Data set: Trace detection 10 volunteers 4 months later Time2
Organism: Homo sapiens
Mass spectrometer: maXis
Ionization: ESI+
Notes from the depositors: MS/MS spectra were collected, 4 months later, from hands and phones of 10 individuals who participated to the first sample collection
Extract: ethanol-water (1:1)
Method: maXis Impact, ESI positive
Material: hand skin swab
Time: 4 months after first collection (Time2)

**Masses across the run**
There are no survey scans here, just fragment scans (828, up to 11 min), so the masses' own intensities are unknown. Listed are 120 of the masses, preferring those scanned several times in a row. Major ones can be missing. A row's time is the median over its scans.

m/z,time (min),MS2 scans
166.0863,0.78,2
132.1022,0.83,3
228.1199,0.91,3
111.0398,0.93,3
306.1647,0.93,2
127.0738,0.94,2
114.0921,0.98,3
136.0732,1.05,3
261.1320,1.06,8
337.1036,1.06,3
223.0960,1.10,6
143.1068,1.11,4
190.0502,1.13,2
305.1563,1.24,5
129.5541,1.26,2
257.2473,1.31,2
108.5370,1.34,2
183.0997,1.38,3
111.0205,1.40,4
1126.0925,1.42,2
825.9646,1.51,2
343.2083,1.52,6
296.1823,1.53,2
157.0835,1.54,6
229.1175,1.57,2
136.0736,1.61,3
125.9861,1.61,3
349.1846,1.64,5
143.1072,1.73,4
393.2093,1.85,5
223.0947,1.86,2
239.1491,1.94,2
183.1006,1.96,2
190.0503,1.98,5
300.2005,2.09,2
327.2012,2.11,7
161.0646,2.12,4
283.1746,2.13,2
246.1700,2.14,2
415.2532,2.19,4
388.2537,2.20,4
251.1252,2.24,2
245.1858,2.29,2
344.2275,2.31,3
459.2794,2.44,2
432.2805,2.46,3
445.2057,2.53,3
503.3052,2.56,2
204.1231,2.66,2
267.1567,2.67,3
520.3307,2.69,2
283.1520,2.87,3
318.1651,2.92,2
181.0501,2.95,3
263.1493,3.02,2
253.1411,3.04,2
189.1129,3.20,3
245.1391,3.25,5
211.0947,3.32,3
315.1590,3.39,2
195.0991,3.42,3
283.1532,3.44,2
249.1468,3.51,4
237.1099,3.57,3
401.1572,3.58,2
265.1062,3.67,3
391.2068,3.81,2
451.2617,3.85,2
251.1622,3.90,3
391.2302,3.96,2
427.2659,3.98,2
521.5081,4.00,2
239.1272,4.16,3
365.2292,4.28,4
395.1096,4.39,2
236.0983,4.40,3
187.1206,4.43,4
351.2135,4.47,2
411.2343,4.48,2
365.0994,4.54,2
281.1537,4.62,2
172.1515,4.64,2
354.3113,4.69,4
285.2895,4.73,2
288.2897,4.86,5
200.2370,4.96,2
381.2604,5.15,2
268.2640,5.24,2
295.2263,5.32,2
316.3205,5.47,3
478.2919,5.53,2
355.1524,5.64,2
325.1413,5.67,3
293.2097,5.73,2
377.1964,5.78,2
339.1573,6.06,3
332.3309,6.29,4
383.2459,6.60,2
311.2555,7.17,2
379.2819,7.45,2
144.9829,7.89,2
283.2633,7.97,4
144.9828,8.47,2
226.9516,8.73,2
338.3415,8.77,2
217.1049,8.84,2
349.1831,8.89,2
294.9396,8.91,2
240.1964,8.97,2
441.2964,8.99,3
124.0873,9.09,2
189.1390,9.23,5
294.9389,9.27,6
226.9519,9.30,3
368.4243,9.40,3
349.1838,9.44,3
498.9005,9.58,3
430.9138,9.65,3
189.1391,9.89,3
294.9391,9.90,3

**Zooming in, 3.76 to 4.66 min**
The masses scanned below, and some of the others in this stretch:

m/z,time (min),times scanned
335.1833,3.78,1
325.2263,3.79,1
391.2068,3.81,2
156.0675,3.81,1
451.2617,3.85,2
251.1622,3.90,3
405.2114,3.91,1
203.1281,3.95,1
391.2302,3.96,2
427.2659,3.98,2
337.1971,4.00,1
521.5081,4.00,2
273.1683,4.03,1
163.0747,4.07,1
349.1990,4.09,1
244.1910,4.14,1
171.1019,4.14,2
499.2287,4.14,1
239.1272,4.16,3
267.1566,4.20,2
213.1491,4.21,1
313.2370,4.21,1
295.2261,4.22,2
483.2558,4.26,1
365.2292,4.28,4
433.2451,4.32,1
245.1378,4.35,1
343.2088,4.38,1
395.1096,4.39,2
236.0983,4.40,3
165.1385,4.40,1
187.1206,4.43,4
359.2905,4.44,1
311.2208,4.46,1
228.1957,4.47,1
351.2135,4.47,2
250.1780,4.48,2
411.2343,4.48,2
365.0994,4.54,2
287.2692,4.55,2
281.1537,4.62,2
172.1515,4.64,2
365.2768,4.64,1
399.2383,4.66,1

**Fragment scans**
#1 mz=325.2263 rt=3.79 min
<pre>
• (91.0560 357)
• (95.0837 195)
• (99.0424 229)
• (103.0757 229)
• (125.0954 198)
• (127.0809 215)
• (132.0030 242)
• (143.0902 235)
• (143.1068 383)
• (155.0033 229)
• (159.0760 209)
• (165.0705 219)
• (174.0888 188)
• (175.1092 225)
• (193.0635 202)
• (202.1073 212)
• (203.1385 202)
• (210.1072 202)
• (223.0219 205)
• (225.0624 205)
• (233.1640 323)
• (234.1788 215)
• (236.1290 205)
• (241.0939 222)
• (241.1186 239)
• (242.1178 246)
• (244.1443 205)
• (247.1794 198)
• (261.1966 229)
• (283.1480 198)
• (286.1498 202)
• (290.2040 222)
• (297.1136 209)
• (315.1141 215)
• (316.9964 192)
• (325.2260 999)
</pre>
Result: Ion formula probably C21H29N2O+. Some main peaks are unassigned, so the spectrum may be mixed.

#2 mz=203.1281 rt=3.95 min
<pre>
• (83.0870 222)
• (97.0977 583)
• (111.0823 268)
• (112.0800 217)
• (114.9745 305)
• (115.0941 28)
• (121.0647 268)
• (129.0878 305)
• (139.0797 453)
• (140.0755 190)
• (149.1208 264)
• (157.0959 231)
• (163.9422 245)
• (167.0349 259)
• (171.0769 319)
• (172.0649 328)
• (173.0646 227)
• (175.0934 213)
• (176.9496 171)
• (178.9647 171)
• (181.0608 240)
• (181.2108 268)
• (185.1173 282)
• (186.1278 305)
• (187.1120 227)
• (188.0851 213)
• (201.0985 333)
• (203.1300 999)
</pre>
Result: Ion formula probably C10H19O4+. A better scan would help confirm this. Some main peaks are unassigned, so the spectrum may be mixed.

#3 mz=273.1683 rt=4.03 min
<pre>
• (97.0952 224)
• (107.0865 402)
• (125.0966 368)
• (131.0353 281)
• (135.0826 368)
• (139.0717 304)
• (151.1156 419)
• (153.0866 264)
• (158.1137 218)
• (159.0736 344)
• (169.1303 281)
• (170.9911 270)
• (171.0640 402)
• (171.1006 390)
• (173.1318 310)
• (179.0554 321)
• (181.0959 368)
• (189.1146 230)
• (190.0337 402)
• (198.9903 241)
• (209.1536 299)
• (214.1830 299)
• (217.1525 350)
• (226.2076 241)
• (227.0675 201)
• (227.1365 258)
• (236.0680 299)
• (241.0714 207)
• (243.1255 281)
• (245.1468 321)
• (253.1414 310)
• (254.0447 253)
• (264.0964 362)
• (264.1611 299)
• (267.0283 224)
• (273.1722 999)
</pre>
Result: Ion formula probably C14H25O5+. Another ion of the same compound would help confirm this. Some main peaks are unassigned, so the spectrum may be mixed.

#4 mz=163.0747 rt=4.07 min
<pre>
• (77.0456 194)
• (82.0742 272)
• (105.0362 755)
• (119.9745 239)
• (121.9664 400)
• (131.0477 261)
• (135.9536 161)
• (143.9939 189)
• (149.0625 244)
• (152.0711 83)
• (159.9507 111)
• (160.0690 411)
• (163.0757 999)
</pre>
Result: The ion is C10H11O2+. A better scan would help confirm this. Some main peaks are unassigned, so the spectrum may be mixed.

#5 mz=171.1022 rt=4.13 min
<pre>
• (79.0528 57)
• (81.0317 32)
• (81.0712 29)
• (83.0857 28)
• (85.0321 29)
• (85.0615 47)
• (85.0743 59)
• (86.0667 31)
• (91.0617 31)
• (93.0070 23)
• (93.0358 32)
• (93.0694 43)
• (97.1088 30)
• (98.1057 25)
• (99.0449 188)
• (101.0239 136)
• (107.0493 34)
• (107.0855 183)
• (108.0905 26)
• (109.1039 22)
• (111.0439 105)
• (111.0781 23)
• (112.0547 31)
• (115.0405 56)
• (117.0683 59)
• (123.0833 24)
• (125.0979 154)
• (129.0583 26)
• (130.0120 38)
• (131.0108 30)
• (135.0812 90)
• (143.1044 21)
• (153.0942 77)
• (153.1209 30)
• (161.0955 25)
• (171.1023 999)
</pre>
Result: Likely formula C9H14O3 ([M+H]+, ion C9H15O3+). Confidence 0.91.
Fragment ions: 79.0528 C6H7+ loss of C3H8O3; 81.0317 C5H5O+ loss of C4H10O2; 81.0712 C6H9+ loss of C3H6O3; 83.0857 C6H11+ loss of C3H4O3; 93.0694 C7H9+ loss of C2H6O3; 99.0449 C5H7O2+ loss of C4H8O; 101.0239 C4H5O3+ loss of C5H10; 107.0493 C7H7O+; 107.0855 C8H11+ loss of CH2O2 + H2O; 111.0439 C6H7O2+ loss of C3H8O; 115.0405 C5H7O3+ loss of C4H8; 117.0683 C9H9+ loss of 3 H2O; 135.0812 C9H11O+ loss of 2 H2O; 171.1023 C9H15O3+ precursor

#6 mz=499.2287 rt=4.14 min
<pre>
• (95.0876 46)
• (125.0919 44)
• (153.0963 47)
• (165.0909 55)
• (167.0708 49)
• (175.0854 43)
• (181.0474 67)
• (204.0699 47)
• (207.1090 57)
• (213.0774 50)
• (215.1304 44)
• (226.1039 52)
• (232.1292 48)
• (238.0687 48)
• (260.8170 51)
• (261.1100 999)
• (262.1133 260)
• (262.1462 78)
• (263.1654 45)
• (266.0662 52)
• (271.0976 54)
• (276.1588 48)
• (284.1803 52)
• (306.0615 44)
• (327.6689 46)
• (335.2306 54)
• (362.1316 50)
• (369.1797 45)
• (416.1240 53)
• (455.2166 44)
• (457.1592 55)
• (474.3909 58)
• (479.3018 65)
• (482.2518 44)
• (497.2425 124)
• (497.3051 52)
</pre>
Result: Ion formula probably C26H36NaO8+. Another ion of the same compound would help confirm this. Confidence 0.73.
Fragment ions: 125.0919 C6H14NaO+; 165.0909 C10H13O2+; 167.0708 C9H11O3+; 213.0774 C10H13O5+; 263.1654 C16H23O3+; 271.0976 C16H15O4+; 335.2306 C22H32NaO+

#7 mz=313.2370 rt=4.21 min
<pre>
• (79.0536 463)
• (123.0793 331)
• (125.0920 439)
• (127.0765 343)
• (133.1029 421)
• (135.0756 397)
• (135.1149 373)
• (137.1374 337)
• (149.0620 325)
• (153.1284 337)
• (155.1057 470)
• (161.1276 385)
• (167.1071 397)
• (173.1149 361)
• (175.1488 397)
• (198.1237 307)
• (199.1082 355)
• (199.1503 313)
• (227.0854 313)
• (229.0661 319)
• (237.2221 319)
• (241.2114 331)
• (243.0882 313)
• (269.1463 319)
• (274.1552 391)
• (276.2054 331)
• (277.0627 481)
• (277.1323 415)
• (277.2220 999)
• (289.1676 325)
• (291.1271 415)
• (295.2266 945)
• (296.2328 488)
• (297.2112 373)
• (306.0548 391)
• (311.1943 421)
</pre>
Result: Ion formula probably C18H33O4+. Some main peaks are unassigned, so the spectrum may be mixed.

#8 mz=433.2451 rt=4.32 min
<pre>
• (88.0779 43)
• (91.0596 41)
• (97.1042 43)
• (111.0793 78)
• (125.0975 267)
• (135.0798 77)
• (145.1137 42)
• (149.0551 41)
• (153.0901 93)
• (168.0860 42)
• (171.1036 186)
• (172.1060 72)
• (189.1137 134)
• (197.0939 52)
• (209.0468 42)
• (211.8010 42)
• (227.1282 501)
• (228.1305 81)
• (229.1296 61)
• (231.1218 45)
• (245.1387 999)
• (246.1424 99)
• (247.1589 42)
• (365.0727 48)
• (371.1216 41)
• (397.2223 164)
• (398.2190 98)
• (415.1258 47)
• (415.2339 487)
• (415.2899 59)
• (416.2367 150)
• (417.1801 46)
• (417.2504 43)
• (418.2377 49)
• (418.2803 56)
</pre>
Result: Ion formula probably C21H37O9+.
Fragment ions: 111.0793 C7H11O+; 125.0975 C8H13O+; 135.0798 C9H11O+; 153.0901 C9H13O2+; 189.1137 C9H17O4+; 197.0939 C14H13O+; 227.1282 C12H19O4+; 231.1218 C11H19O5+; 245.1387 C12H21O5+; 397.2223 C21H33O7+ loss of 2 H2O; 415.2339 C21H35O8+ loss of H2O

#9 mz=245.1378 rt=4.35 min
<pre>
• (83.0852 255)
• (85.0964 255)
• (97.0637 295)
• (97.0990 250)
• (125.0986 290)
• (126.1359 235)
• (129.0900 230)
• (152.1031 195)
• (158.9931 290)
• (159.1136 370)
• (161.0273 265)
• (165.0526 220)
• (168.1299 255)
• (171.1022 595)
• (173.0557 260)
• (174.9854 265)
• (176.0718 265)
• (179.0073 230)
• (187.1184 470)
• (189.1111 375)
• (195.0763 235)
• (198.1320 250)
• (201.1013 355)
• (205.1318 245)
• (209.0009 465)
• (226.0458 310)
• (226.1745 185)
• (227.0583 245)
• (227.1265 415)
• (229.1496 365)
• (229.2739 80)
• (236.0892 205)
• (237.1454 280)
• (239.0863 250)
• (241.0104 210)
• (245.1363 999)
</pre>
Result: The ion is C12H21O5+. May be an in-source fragment. Some main peaks are unassigned, so the spectrum may be mixed.

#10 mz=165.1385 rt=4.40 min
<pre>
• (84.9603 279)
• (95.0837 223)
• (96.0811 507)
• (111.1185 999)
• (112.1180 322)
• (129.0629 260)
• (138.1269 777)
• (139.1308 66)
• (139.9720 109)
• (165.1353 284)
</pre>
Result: Likely formula C10H16N2 ([M+H]+, ion C10H17N2+). Confidence 0.91.
Ranked candidates for C10H16N2 [M+H]+: 2,5-diisocyano-2,5-dimethylhexane, [C-]#[N+]C(C)(C)CCC(C)(C)[N+]#[C-] (0.09); 1,8-diisocyanooctane, [C-]#[N+]CCCCCCCC[N+]#[C-] (0.04); none of these (0.87)
Fragment ions: 95.0837 C7H11+ loss of C3H6N2; 96.0811 C6H10N+ loss of C4H7N; 111.1185 C8H15+ loss of C2H2N2; 138.1269 C9H16N+ loss of HCN

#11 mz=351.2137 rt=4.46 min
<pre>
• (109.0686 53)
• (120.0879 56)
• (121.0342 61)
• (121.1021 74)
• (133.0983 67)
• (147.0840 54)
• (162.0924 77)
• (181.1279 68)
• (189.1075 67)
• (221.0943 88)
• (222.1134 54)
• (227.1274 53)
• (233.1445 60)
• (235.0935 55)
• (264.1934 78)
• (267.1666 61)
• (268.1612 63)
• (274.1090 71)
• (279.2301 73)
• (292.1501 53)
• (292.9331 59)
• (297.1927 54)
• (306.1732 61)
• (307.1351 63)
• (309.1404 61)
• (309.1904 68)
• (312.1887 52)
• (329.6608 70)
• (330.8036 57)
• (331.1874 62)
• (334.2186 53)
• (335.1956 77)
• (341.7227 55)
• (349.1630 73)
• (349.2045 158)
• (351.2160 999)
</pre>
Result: Ion formula probably C18H32NaO5+. Another ion of the same compound would help confirm this.

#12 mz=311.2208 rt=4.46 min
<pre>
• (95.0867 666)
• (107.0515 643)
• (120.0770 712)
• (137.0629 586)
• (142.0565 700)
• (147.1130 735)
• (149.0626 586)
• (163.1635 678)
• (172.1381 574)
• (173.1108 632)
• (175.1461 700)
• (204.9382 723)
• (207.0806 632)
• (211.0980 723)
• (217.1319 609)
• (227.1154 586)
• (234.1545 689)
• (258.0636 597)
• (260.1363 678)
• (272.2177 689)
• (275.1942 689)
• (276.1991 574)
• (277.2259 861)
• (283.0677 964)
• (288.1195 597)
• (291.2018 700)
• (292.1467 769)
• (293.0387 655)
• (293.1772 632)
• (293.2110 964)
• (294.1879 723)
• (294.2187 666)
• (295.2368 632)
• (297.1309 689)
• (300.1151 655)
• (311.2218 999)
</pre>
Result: Ion formula probably C18H31O4+. Some main peaks are unassigned, so the spectrum may be mixed.

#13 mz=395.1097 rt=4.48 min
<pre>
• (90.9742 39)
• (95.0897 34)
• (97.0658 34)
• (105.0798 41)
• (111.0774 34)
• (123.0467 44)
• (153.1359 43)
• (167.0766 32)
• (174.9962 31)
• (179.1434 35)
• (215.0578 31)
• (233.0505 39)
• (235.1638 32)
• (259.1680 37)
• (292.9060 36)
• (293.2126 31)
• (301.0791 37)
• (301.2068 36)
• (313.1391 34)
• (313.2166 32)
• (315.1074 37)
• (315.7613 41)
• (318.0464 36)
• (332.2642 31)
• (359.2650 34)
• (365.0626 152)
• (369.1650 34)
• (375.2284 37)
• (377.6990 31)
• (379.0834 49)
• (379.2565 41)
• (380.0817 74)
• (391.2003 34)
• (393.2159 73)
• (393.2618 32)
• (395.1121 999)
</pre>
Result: Ion formula probably C20H20NaO7+. A better scan would help confirm this.

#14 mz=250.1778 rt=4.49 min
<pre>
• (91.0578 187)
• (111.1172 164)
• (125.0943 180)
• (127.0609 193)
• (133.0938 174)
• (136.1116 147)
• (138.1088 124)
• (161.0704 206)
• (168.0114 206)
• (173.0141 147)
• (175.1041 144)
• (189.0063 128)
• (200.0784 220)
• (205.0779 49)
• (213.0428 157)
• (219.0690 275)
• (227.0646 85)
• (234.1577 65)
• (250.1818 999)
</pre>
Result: Ion formula probably C15H24NO2+. A better scan would help confirm this.

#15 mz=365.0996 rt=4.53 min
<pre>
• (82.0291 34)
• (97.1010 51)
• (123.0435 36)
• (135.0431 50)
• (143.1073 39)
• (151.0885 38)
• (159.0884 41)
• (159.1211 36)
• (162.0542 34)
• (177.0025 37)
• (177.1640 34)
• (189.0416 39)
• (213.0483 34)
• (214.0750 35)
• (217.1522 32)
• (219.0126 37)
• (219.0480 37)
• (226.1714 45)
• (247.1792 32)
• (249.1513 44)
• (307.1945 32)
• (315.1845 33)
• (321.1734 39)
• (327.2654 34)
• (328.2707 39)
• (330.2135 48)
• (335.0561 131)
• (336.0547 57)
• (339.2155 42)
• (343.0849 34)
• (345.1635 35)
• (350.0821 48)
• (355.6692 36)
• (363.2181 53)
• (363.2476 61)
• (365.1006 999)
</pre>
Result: Ion formula probably C19H18NaO6+. Another ion of the same compound would help confirm this.

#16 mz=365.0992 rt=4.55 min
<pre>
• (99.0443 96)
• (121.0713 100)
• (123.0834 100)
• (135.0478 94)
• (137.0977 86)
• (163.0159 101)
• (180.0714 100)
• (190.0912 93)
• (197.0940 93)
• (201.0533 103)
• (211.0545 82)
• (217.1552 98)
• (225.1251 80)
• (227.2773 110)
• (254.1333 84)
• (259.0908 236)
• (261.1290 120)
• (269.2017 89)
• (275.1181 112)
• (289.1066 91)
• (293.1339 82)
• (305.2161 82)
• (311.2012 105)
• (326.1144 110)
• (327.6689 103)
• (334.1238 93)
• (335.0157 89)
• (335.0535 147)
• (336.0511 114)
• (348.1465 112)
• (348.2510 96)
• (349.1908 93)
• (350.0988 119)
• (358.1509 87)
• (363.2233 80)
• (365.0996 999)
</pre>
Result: The ion is C19H18NaO6+. Another ion of the same compound would help confirm this.

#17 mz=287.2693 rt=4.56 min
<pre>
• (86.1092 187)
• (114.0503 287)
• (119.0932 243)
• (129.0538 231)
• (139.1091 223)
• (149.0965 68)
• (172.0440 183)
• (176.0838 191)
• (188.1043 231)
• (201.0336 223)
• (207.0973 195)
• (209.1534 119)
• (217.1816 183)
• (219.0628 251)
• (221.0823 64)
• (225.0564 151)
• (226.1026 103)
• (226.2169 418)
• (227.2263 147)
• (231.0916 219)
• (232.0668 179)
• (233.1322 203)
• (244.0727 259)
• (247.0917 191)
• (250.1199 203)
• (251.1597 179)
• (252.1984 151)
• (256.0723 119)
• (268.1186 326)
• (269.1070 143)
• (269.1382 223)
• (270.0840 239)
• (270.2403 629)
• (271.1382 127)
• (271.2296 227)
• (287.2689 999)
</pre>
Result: Ion formula probably C16H35N2O2+. Some main peaks are unassigned, so the spectrum may be mixed.

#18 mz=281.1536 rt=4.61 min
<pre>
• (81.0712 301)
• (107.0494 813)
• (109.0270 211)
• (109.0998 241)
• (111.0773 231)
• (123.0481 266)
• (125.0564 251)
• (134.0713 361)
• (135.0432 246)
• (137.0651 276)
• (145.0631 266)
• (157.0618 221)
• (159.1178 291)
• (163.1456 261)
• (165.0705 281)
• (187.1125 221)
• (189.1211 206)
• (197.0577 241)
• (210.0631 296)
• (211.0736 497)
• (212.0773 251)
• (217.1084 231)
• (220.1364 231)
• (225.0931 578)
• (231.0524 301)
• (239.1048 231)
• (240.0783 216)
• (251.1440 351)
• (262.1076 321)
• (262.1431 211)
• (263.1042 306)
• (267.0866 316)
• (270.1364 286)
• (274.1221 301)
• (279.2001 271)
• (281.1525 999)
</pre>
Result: Ion formula probably C19H21O2+.

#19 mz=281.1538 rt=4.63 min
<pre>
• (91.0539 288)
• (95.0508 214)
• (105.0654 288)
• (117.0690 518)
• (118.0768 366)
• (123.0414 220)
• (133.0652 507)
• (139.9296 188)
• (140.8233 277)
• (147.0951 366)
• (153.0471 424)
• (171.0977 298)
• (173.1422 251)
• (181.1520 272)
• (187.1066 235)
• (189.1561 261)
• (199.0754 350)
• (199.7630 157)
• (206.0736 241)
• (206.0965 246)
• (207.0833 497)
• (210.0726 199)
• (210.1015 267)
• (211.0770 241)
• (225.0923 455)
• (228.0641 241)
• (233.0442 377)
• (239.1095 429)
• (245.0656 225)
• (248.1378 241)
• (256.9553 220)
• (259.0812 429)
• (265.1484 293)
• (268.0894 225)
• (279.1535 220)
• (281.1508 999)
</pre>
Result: Ion formula probably C19H21O2+. Some main peaks are unassigned, so the spectrum may be mixed.

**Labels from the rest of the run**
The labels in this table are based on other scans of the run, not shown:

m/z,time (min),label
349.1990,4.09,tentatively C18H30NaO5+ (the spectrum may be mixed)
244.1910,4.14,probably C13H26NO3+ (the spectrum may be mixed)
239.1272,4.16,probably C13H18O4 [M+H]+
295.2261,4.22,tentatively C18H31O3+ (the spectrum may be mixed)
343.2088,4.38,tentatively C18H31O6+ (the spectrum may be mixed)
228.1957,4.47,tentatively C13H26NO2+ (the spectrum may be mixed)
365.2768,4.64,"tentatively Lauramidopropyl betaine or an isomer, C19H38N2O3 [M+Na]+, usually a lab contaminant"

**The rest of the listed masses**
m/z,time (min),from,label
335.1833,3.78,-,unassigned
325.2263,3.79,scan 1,tentatively C21H29N2O+ (the spectrum may be mixed)
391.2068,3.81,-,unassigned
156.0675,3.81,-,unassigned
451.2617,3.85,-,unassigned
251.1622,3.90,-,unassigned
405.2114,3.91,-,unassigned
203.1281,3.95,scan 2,tentatively C10H19O4+ (the spectrum may be mixed)
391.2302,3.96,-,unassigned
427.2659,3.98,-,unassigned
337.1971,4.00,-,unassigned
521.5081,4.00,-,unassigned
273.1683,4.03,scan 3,tentatively C14H25O5+ (the spectrum may be mixed)
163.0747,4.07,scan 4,probably C10H11O2+ (the spectrum may be mixed)
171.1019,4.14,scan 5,probably C9H14O3 [M+H]+
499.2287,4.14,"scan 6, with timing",probably [2M+Na]+ of the molecule that gives 239.1272 (C13H18O4)
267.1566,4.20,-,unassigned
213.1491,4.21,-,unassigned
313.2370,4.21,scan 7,tentatively C18H33O4+ (the spectrum may be mixed)
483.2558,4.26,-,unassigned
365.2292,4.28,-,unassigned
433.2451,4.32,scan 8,tentatively C21H37O9+
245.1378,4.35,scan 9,probably C12H21O5+ (the spectrum may be mixed)
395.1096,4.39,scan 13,tentatively C20H20NaO7+
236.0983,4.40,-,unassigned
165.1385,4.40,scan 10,probably C10H16N2 [M+H]+
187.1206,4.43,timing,probably [M+Na]+ of the molecule that gives 165.1385 (C10H16N2)
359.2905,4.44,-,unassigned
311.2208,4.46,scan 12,tentatively C18H31O4+ (the spectrum may be mixed)
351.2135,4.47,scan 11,tentatively C18H32NaO5+
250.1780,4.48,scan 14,tentatively C15H24NO2+
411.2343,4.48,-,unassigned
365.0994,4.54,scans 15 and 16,tentatively C19H18NaO6+
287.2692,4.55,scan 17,tentatively C16H35N2O2+ (the spectrum may be mixed)
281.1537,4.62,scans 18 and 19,tentatively C19H21O2+
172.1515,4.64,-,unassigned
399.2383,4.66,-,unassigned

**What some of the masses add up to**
- At 4.16 min, 2 masses probably come from one molecule, C13H18O4: 239.1272 [M+H]+ and 499.2287 [2M+Na]+.
- At 4.40 min, 2 masses probably come from one molecule, C10H16N2: 165.1385 [M+H]+ and 187.1206 [M+Na]+.